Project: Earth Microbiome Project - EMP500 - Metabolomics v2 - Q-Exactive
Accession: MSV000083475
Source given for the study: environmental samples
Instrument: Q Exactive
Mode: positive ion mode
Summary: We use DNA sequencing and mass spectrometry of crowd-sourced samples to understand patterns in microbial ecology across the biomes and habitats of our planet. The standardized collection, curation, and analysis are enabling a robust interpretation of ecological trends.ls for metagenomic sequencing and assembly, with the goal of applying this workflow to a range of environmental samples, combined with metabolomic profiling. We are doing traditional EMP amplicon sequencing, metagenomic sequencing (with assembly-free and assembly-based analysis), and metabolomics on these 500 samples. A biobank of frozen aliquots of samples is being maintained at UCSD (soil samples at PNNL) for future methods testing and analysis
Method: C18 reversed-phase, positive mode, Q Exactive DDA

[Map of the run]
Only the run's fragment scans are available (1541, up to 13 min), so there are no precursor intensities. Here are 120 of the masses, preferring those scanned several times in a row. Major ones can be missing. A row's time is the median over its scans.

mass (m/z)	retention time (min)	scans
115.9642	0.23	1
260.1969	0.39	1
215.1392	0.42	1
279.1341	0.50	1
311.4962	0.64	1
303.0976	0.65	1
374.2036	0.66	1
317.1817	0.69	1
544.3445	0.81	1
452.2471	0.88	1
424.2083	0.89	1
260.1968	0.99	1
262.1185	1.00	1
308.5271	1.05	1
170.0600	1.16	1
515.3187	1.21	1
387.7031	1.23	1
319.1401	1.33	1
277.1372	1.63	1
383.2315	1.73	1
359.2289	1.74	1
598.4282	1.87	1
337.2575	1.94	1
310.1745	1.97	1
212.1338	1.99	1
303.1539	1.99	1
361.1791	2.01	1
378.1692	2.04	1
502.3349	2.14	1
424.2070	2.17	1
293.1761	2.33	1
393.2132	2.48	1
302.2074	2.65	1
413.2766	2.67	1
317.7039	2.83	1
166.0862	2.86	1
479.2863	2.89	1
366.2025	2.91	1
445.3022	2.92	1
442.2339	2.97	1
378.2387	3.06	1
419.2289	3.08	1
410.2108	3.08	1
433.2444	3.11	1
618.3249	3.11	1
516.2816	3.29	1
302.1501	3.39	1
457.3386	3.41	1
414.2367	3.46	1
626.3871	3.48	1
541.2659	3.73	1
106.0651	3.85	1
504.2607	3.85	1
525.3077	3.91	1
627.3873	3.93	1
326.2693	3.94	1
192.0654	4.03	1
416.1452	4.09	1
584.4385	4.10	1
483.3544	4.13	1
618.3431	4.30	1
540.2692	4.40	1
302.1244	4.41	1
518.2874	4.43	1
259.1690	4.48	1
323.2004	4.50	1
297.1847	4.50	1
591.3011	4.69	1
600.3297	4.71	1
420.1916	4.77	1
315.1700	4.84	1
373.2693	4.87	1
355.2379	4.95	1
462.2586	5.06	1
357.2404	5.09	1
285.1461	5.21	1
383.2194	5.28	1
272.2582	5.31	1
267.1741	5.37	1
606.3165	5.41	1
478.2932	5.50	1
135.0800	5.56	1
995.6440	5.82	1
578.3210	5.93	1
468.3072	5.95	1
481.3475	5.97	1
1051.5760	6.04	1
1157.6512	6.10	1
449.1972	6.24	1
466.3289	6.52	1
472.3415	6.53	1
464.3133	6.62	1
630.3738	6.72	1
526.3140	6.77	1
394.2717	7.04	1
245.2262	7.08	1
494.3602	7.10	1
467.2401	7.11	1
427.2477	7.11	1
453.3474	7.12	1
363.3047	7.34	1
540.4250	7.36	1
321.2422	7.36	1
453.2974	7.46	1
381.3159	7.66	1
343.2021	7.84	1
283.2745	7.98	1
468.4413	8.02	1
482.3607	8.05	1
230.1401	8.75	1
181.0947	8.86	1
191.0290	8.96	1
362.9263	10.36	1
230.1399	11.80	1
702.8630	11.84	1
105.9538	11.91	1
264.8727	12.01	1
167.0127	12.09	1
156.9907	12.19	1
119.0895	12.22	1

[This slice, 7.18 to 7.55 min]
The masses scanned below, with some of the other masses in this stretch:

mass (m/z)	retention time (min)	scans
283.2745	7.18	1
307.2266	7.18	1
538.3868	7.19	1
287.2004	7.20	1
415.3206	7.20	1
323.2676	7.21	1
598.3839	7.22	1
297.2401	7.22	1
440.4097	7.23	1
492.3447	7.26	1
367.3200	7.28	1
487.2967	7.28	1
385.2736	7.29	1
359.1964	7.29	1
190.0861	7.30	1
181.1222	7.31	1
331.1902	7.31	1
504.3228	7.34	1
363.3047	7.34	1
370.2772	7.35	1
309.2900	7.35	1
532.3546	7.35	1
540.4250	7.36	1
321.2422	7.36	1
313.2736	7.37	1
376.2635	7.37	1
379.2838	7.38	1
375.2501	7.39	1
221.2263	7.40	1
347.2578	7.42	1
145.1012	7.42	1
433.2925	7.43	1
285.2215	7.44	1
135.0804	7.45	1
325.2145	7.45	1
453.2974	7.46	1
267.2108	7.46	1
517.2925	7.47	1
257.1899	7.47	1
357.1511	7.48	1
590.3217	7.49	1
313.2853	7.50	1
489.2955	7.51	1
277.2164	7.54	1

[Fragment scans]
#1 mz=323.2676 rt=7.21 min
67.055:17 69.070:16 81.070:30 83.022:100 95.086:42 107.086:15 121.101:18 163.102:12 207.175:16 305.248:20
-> Fragments with one fitting formula: 121.101 C9H13+, 107.086 C8H11+, 95.086 C7H11+, 81.070 C6H9+, 69.070 C5H9+, 67.055 C5H7+. Formula: undetermined. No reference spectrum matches.

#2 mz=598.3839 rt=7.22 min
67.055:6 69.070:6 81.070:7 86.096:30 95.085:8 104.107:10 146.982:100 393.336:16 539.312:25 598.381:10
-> Ion C30H58NNaO7P+, likely [M+Na]+ of C30H58NO7P; structure open. Estimated probability 0.92.
Assigned peaks:
- 67.055 C5H7+
- 69.070 C5H9+
- 81.070 C6H9+
- 86.096 C5H12N+
- 95.085 C7H11+
- 104.107 C5H14NO+
- 146.982 C2H5NaO4P+
- 393.336 C25H45O3+
- 539.312 C27H49NaO7P+ (C3H9N lost)
- 598.381 precursor

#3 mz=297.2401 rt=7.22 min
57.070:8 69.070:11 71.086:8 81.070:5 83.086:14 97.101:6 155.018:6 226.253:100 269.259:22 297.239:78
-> Fragments with one fitting formula: 97.101 C7H13+, 83.086 C6H11+, 81.070 C6H9+, 71.086 C5H11+, 69.070 C5H9+, 57.070 C4H9+. Formula: undetermined. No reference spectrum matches.

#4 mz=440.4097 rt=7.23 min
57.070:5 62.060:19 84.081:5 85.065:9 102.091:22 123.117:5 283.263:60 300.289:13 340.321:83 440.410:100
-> Ion C27H54NO3+, likely [M+H]+ of C27H53NO3; structure open. Estimated probability 0.98.
Assigned peaks:
- 57.070 C4H9+
- 62.060 C2H8NO+
- 84.081 C5H10N+
- 85.065 C5H9O+
- 102.091 C5H12NO+
- 123.117 C9H15+
- 283.263 C18H35O2+
- 300.289 C18H38NO2+
- 340.321 C21H42NO2+
- 440.410 precursor
Chance of each structure for C27H53NO3 [M+H]+:
- CCCCCCCCCCCCCCCC(=O)OCCN1C(C)(C)CC(O)CC1(C)C (in silico) (0.20)
- other (0.80)

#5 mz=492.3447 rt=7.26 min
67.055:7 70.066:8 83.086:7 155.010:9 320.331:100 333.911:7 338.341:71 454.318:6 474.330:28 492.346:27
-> The ion is C25H51NO6P+. Estimated probability 1.00.
Assigned peaks:
- 67.055 C5H7+
- 70.066 C4H8N+
- 83.086 C6H11+
- 155.010 C3H8O5P+
- 320.331 C22H42N+
- 338.341 C22H44NO+
- 492.346 precursor

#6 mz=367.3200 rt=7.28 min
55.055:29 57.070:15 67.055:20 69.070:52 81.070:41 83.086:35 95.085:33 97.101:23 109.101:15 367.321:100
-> The ion is C23H43O3+. Estimated probability 1.00. Likely class: Glycerolipids.
Assigned peaks:
- 55.055 C4H7+
- 57.070 C4H9+
- 67.055 C5H7+
- 69.070 C5H9+
- 81.070 C6H9+
- 83.086 C6H11+
- 95.085 C7H11+
- 97.101 C7H13+
- 109.101 C8H13+
- 367.321 precursor

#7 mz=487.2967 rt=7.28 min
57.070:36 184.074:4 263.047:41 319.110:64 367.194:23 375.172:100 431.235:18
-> Tentatively CC(C)(C)c1cc2c(c(C(C)(C)C)c1)OP(=O)(O)Oc1c(cc(C(C)(C)C)cc1C(C)(C)C)C2 (C29H43O4P, [M+H]+). Estimated probability 0.52.
Assigned peaks:
- 57.070 C4H9+
- 263.047 C13H12O4P+
- 319.110 C17H20O4P+
- 375.172 C21H28O4P+
- 431.235 C25H36O4P+ (C4H8 lost)
Chance of each structure for C29H43O4P [M+H]+:
- CC(C)(C)c1cc2c(c(C(C)(C)C)c1)OP(=O)(O)Oc1c(cc(C(C)(C)C)cc1C(C)(C)C)C2 (0.52)
- CC(C)(C)c1ccc2c(C(C)(C)C)c1Cc1c(C(C)(C)C)ccc(c1C(C)(C)C)OP(=O)(O)O2 (0.04)
- COP1(=O)Oc2c(cc(C(C)(C)C)cc2C(C)(C)C)-c2cc(C(C)(C)C)cc(C(C)(C)C)c2O1 (0.04)
- CC(C)(C)c1cc2c(c(C(C)(C)C)c1)Cc1c(cc(C(C)(C)C)cc1C(C)(C)C)OP(=O)(O)O2 (0.04)
- other (0.36)

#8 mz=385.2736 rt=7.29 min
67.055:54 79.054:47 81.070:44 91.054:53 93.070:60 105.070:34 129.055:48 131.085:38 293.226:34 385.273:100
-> The ion is C25H37O3+. Estimated probability 1.00.
Assigned peaks:
- 67.055 C5H7+
- 79.054 C6H7+
- 81.070 C6H9+
- 91.054 C7H7+
- 93.070 C7H9+
- 105.070 C8H9+
- 129.055 C6H9O3+
- 131.085 C10H11+
- 293.226 C22H29+ (C3H8O3 lost)
- 385.273 precursor

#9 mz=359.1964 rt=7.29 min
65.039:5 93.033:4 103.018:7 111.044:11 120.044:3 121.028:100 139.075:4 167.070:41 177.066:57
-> Ion C20H27N2O4+, likely [M+H]+ of C20H26N2O4; structure open. Estimated probability 0.71.
Assigned peaks:
- 65.039 C5H5+
- 93.033 C6H5O+
- 111.044 C6H7O2+
- 121.028 C7H5O2+
- 139.075 C8H11O2+
- 167.070 C9H11O3+
- 177.066 C9H9N2O2+

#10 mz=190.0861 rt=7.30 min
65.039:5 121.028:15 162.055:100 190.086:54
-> Ion C11H12NO2+, likely [M+H]+ of C11H11NO2; structure open. Estimated probability 0.93.
Assigned peaks:
- 65.039 C5H5+
- 121.028 C7H5O2+ (C4H7N lost)
- 162.055 C9H8NO2+ (C2H4 lost)
- 190.086 precursor

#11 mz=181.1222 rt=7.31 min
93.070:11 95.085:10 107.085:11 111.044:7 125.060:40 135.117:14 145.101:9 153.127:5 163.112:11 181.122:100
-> Ion C11H17O2+, likely [M+H]+ of C11H16O2; structure open. Estimated probability 0.94.
Assigned peaks:
- 93.070 C7H9+ (C4H8O2 lost)
- 95.085 C7H11+ (C4H6O2 lost)
- 107.085 C8H11+ (C3H6O2 lost)
- 111.044 C6H7O2+ (C5H10 lost)
- 125.060 C7H9O2+ (C4H8 lost)
- 135.117 C10H15+ (CH2O2 lost)
- 145.101 C11H13+ (2 H2O lost)
- 153.127 C10H17O+ (CO lost)
- 163.112 C11H15O+ (H2O lost)
- 181.122 precursor

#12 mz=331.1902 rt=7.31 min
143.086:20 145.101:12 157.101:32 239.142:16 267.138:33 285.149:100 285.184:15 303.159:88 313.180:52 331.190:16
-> The ion is C20H27O4+. Estimated probability 1.00.
Assigned peaks:
- 143.086 C11H11+
- 145.101 C11H13+
- 157.101 C12H13+
- 267.138 C18H19O2+
- 285.149 C18H21O3+ (C2H6O lost)
- 303.159 C18H23O4+ (C2H4 lost)
- 313.180 C20H25O3+ (H2O lost)
- 331.190 precursor

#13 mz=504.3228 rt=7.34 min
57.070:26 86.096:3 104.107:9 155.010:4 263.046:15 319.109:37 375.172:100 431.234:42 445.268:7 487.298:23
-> Elutes with scan 7, and together they fit one molecule, C29H43O4P, as [M+H]+ there and [M+NH4]+ here. Tentatively CC(C)(C)c1cc2c(c(C(C)(C)C)c1)OP(=O)(O)Oc1c(cc(C(C)(C)C)cc1C(C)(C)C)C2 (C29H43O4P, [M+NH4]+). Estimated probability 0.62.
Assigned peaks:
- 57.070 C4H9+
- 263.046 C13H12O4P+
- 319.109 C17H20O4P+
- 375.172 C21H28O4P+
- 431.234 C25H36O4P+ (C4H11N lost)
- 487.298 C29H44O4P+ (NH3 lost)
Chance of each structure for C29H43O4P [M+NH4]+:
- CC(C)(C)c1cc2c(c(C(C)(C)C)c1)OP(=O)(O)Oc1c(cc(C(C)(C)C)cc1C(C)(C)C)C2 (0.62)
- other (0.38)

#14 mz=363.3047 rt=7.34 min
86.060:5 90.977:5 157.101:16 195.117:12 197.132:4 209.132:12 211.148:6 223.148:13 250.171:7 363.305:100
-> The ion is C27H39+. Estimated probability 0.91.
Assigned peaks:
- 157.101 C12H13+
- 195.117 C15H15+
- 197.132 C15H17+
- 209.132 C16H17+
- 211.148 C16H19+
- 223.148 C17H19+
- 250.171 C19H22+•
- 363.305 precursor

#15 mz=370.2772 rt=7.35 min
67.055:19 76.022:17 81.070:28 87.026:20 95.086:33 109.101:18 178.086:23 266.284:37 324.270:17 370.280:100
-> Ranked ion formulas (unconfirmed): C21H40NO2S+ 0.52. The first would be C21H39NO2S as [M+H]+. If C21H40NO2S+: assigned product ions: 266.284 C18H36N+, 109.101 C8H13+, 95.086 C7H11+, 87.026 C4H7S+, 81.070 C6H9+, 76.022 C2H6NS+, 67.055 C5H7+. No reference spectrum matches.

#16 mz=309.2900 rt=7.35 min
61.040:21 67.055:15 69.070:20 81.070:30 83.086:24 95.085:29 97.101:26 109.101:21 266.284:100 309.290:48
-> [M+H]+ of C19H36N2O; a weak lead is [(9Z,12Z)-octadeca-9,12-dienyl]urea, CCCCCC=CCC=CCCCCCCCCNC(N)=O or something close to it. Estimated probability 0.51.
Assigned peaks:
- 67.055 C5H7+
- 69.070 C5H9+
- 81.070 C6H9+
- 83.086 C6H11+
- 95.085 C7H11+
- 97.101 C7H13+
- 109.101 C8H13+
- 266.284 C18H36N+ (HNCO lost)
- 309.290 precursor
Chance of each structure for C19H36N2O [M+H]+:
- [(9Z,12Z)-octadeca-9,12-dienyl]urea, CCCCCC=CCC=CCCCCCCCCNC(N)=O (0.47)
- other (0.53)

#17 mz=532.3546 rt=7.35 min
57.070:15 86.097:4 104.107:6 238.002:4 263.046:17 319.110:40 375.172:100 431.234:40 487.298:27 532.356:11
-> Precursor loses C2H7N to 487.298. Fragments with one fitting formula: 104.107 C5H14NO+, 57.070 C4H9+. Formula: undetermined. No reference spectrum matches.

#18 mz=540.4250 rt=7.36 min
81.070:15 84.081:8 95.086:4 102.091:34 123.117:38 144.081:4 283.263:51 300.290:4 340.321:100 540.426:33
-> Ion C31H58NO6+, likely [M+H]+ of C31H57NO6; structure open. Estimated probability 0.95. Likely class: Fatty Acyls.
Assigned peaks:
- 81.070 C6H9+
- 84.081 C5H10N+
- 95.086 C7H11+
- 102.091 C5H12NO+
- 123.117 C9H15+
- 283.263 C18H35O2+
- 300.290 C18H38NO2+
- 340.321 C21H42NO2+
- 540.426 precursor
Chance of each structure for C31H57NO6 [M+H]+:
- CCCCCCCCCCCCCCCC(=O)OCCN1C(C)(C)CC(OC(=O)CCC(=O)O)CC1(C)C (in silico) (0.23)
- other (0.77)

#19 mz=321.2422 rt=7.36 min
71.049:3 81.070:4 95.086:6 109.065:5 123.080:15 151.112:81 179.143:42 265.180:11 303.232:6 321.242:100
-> The ion is C20H33O3+. Estimated probability 1.00.
Assigned peaks:
- 71.049 C4H7O+
- 81.070 C6H9+
- 95.086 C7H11+
- 109.065 C7H9O+
- 123.080 C8H11O+
- 151.112 C10H15O+
- 179.143 C12H19O+
- 265.180 C16H25O3+ (C4H8 lost)
- 303.232 C20H31O2+ (H2O lost)
- 321.242 precursor

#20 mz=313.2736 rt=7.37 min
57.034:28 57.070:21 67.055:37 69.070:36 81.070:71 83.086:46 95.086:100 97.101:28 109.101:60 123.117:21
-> Ion C19H37O3+, likely [M+H]+ of C19H36O3; structure open. Estimated probability 0.79.
Assigned peaks:
- 57.034 C3H5O+
- 57.070 C4H9+
- 67.055 C5H7+
- 69.070 C5H9+
- 81.070 C6H9+
- 83.086 C6H11+
- 95.086 C7H11+
- 97.101 C7H13+
- 109.101 C8H13+
- 123.117 C9H15+

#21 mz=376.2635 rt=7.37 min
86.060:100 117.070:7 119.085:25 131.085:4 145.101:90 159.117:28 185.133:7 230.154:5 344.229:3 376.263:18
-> Best ion formula, uncertain: C26H34NO+. Estimated probability 0.58.
Assigned peaks:
- 86.060 C4H8NO+
- 117.070 C9H9+
- 119.085 C9H11+
- 145.101 C11H13+
- 159.117 C12H15+
- 185.133 C14H17+
- 230.154 C15H20NO+
- 376.263 precursor

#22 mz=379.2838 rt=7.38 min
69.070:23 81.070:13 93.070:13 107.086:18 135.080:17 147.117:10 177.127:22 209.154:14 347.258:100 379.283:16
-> The ion is C23H39O4+. Estimated probability 0.99.
Assigned peaks:
- 69.070 C5H9+
- 81.070 C6H9+
- 93.070 C7H9+
- 107.086 C8H11+
- 135.080 C9H11O+
- 147.117 C11H15+
- 177.127 C12H17O+
- 209.154 C13H21O2+
- 347.258 C22H35O3+ (CH4O lost)
- 379.283 precursor

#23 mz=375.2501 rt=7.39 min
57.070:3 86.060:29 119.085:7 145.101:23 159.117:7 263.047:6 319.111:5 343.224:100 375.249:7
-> Ion C21H36NaO4+, likely [M+Na]+ of C21H36O4; structure open. A better scan would help confirm this. Estimated probability 0.71.
Assigned peaks:
- 119.085 C9H11+
- 145.101 C11H13+
- 159.117 C12H15+
- 343.224 C20H32NaO3+ (CH4O lost)
- 375.249 precursor

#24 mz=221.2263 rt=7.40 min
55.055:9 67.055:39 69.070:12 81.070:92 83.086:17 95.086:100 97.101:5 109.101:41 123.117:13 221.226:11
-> The ion is C16H29+. Estimated probability 1.00.
Assigned peaks:
- 55.055 C4H7+
- 67.055 C5H7+
- 69.070 C5H9+
- 81.070 C6H9+
- 83.086 C6H11+
- 95.086 C7H11+
- 97.101 C7H13+
- 109.101 C8H13+
- 123.117 C9H15+ (C7H14 lost)
- 221.226 precursor

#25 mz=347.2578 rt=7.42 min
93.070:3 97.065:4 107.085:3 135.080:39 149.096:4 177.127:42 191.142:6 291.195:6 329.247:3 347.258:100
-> The ion is C22H35O3+. Estimated probability 0.99.
Assigned peaks:
- 93.070 C7H9+
- 97.065 C6H9O+
- 107.085 C8H11+
- 135.080 C9H11O+
- 149.096 C10H13O+
- 177.127 C12H17O+
- 191.142 C13H19O+
- 291.195 C18H27O3+ (C4H8 lost)
- 329.247 C22H33O2+ (H2O lost)
- 347.258 precursor

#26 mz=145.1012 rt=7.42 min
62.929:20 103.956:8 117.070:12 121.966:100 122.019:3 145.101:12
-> The ion is C11H13+. A better scan would help confirm this. Much of the strong signal is not assigned to this ion.

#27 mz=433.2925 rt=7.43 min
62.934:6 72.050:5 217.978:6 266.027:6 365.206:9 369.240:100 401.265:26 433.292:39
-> Best ion formula, uncertain: C24H42NaO5+. Another ion of the same compound would help confirm this. Estimated probability 0.60.
Assigned peaks:
- 401.265 C23H38NaO4+ (CH4O lost)
- 433.292 precursor

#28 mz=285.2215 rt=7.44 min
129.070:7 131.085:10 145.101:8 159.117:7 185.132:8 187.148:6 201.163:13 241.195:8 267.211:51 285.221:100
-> A weak lead: FA 20:5, C20H30O2, [M+H-H2O]+. Estimated probability 0.63.
Assigned peaks:
- 129.070 C10H9+
- 131.085 C10H11+
- 145.101 C11H13+
- 159.117 C12H15+
- 185.132 C14H17+
- 187.148 C14H19+ (C6H10O lost)
- 201.163 C15H21+ (C5H8O lost)
- 241.195 C18H25+ (C2H4O lost)
- 267.211 C20H27+ (H2O lost)
- 285.221 precursor

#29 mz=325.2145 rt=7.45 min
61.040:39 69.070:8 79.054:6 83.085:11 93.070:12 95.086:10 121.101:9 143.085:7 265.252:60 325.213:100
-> Fragments with one fitting formula: 121.101 C9H13+, 95.086 C7H11+, 93.070 C7H9+, 83.085 C6H11+, 79.054 C6H7+, 69.070 C5H9+. Formula: undetermined. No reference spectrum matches.

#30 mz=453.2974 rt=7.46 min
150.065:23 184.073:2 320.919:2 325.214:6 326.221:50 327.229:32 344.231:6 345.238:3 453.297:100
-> Best ion formula, uncertain: C22H46O7P+. Another ion of the same compound would help confirm this. Estimated probability 0.68.
Assigned peaks:
- 325.214 C15H34O5P+
- 327.229 C15H36O5P+
- 453.297 precursor

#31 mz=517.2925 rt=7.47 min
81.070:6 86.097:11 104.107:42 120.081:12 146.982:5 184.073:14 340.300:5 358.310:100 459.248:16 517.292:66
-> Fragments with one fitting formula: 120.081 C8H10N+, 104.107 C5H14NO+, 86.097 C5H12N+, 81.070 C6H9+. Formula: undetermined. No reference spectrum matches.

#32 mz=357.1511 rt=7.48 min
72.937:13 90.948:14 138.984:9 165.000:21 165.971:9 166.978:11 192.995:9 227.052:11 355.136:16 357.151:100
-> Probably not a sample metabolite as such: iron adduct ion, FeC17H32NOCl+. Estimated probability 0.81.

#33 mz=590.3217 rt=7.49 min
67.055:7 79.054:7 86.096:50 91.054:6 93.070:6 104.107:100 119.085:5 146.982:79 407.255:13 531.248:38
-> A weak lead: LPC 22:6, C30H50NO7P, [M+Na]+. Estimated probability 0.68.
Assigned peaks:
- 67.055 C5H7+
- 79.054 C6H7+
- 86.096 C5H12N+
- 91.054 C7H7+
- 93.070 C7H9+
- 104.107 C5H14NO+
- 119.085 C9H11+
- 146.982 C2H5NaO4P+
- 531.248 C27H41NaO7P+ (C3H9N lost)

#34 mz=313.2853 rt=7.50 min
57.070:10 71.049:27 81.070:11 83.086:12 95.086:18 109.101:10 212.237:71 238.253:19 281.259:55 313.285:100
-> Ion C18H37N2O2+, likely [M+H]+ of C18H36N2O2; structure open. Estimated probability 0.82.
Assigned peaks:
- 57.070 C4H9+
- 71.049 C4H7O+
- 81.070 C6H9+
- 83.086 C6H11+
- 95.086 C7H11+
- 109.101 C8H13+
- 212.237 C14H30N+
- 238.253 C16H32N+ (C2H5NO2 lost)
- 281.259 C17H33N2O+ (CH4O lost)
- 313.285 precursor
Chance of each structure for C18H36N2O2 [M+H]+:
- CCCCCCCCCCCCCC1CC(OC)NC(=O)N1 (in silico) (0.14)
- other (0.86)

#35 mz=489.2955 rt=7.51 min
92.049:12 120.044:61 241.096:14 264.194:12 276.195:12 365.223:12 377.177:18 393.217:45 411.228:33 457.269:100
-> Best ion formula, uncertain: C27H41N2O6+. Estimated probability 0.55.
Assigned peaks:
- 92.049 C6H6N+
- 120.044 C7H6NO+
- 276.195 C17H26NO2+
- 393.217 C24H29N2O3+
- 411.228 C24H31N2O4+
- 457.269 C26H37N2O5+ (CH4O lost)

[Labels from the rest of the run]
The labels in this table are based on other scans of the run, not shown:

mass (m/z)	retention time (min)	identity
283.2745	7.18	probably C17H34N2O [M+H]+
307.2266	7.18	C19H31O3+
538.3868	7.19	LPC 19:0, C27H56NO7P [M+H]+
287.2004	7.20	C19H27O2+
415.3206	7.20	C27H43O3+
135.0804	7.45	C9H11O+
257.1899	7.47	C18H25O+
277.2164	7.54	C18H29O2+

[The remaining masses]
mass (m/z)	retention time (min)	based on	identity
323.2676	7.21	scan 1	no label
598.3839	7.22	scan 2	probably C30H58NO7P [M+Na]+
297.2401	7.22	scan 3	no label
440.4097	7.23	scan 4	probably C27H53NO3 [M+H]+
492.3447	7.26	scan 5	C25H51NO6P+
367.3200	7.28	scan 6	C23H43O3+
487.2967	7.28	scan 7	tentatively CC(C)(C)c1cc2c(c(C(C)(C)C)c1)OP(=O)(O)Oc1c(cc(C(C)(C)C)cc1C(C)(C)C)C2, C29H43O4P [M+H]+, usually a lab contaminant
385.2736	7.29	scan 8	C25H37O3+
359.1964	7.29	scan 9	probably C20H26N2O4 [M+H]+
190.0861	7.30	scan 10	probably C11H11NO2 [M+H]+
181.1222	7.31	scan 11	probably C11H16O2 [M+H]+
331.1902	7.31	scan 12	C20H27O4+
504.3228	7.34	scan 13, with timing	probably [M+NH4]+ of the molecule that gives 487.2967 (C29H43O4P), usually a lab contaminant
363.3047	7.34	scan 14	C27H39+
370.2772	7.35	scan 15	no label
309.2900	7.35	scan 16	tentatively [(9Z,12Z)-octadeca-9,12-dienyl]urea or an isomer, C19H36N2O [M+H]+
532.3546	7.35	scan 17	no label
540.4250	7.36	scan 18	probably C31H57NO6 [M+H]+
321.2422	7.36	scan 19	C20H33O3+
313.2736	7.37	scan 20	probably C19H36O3 [M+H]+
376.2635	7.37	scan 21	tentatively C26H34NO+
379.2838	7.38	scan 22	C23H39O4+
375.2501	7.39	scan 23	probably C21H36O4 [M+Na]+
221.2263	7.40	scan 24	C16H29+
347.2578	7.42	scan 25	C22H35O3+
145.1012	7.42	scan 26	probably C11H13+ (the spectrum may be mixed)
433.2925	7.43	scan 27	tentatively C24H42NaO5+
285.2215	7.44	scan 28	tentatively FA 20:5, C20H30O2 [M+H-H2O]+
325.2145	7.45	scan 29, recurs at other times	no label (perhaps background, or a peak's tail)
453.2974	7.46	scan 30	tentatively C22H46O7P+
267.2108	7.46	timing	probably [M+H-2H2O]+ of the molecule that gives 285.2215 (tentatively FA 20:5)
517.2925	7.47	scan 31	no label
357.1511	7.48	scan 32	probably an iron adduct ion
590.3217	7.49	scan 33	tentatively LPC 22:6, C30H50NO7P [M+Na]+
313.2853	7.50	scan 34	probably C18H36N2O2 [M+H]+
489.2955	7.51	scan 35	tentatively C27H41N2O6+

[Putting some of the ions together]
- At 7.28 min, 2 masses probably come from one molecule, tentatively CC(C)(C)c1cc2c(c(C(C)(C)C)c1)OP(=O)(O)Oc1c(cc(C(C)(C)C)cc1C(C)(C)C)C2 (C29H43O4P), usually a lab contaminant: 487.2967 [M+H]+ and 504.3228 [M+NH4]+.
- At 7.44 min, 2 masses probably come from one molecule, tentatively FA 20:5 (C20H30O2): 285.2215 [M+H-H2O]+ and 267.2108 [M+H-2H2O]+.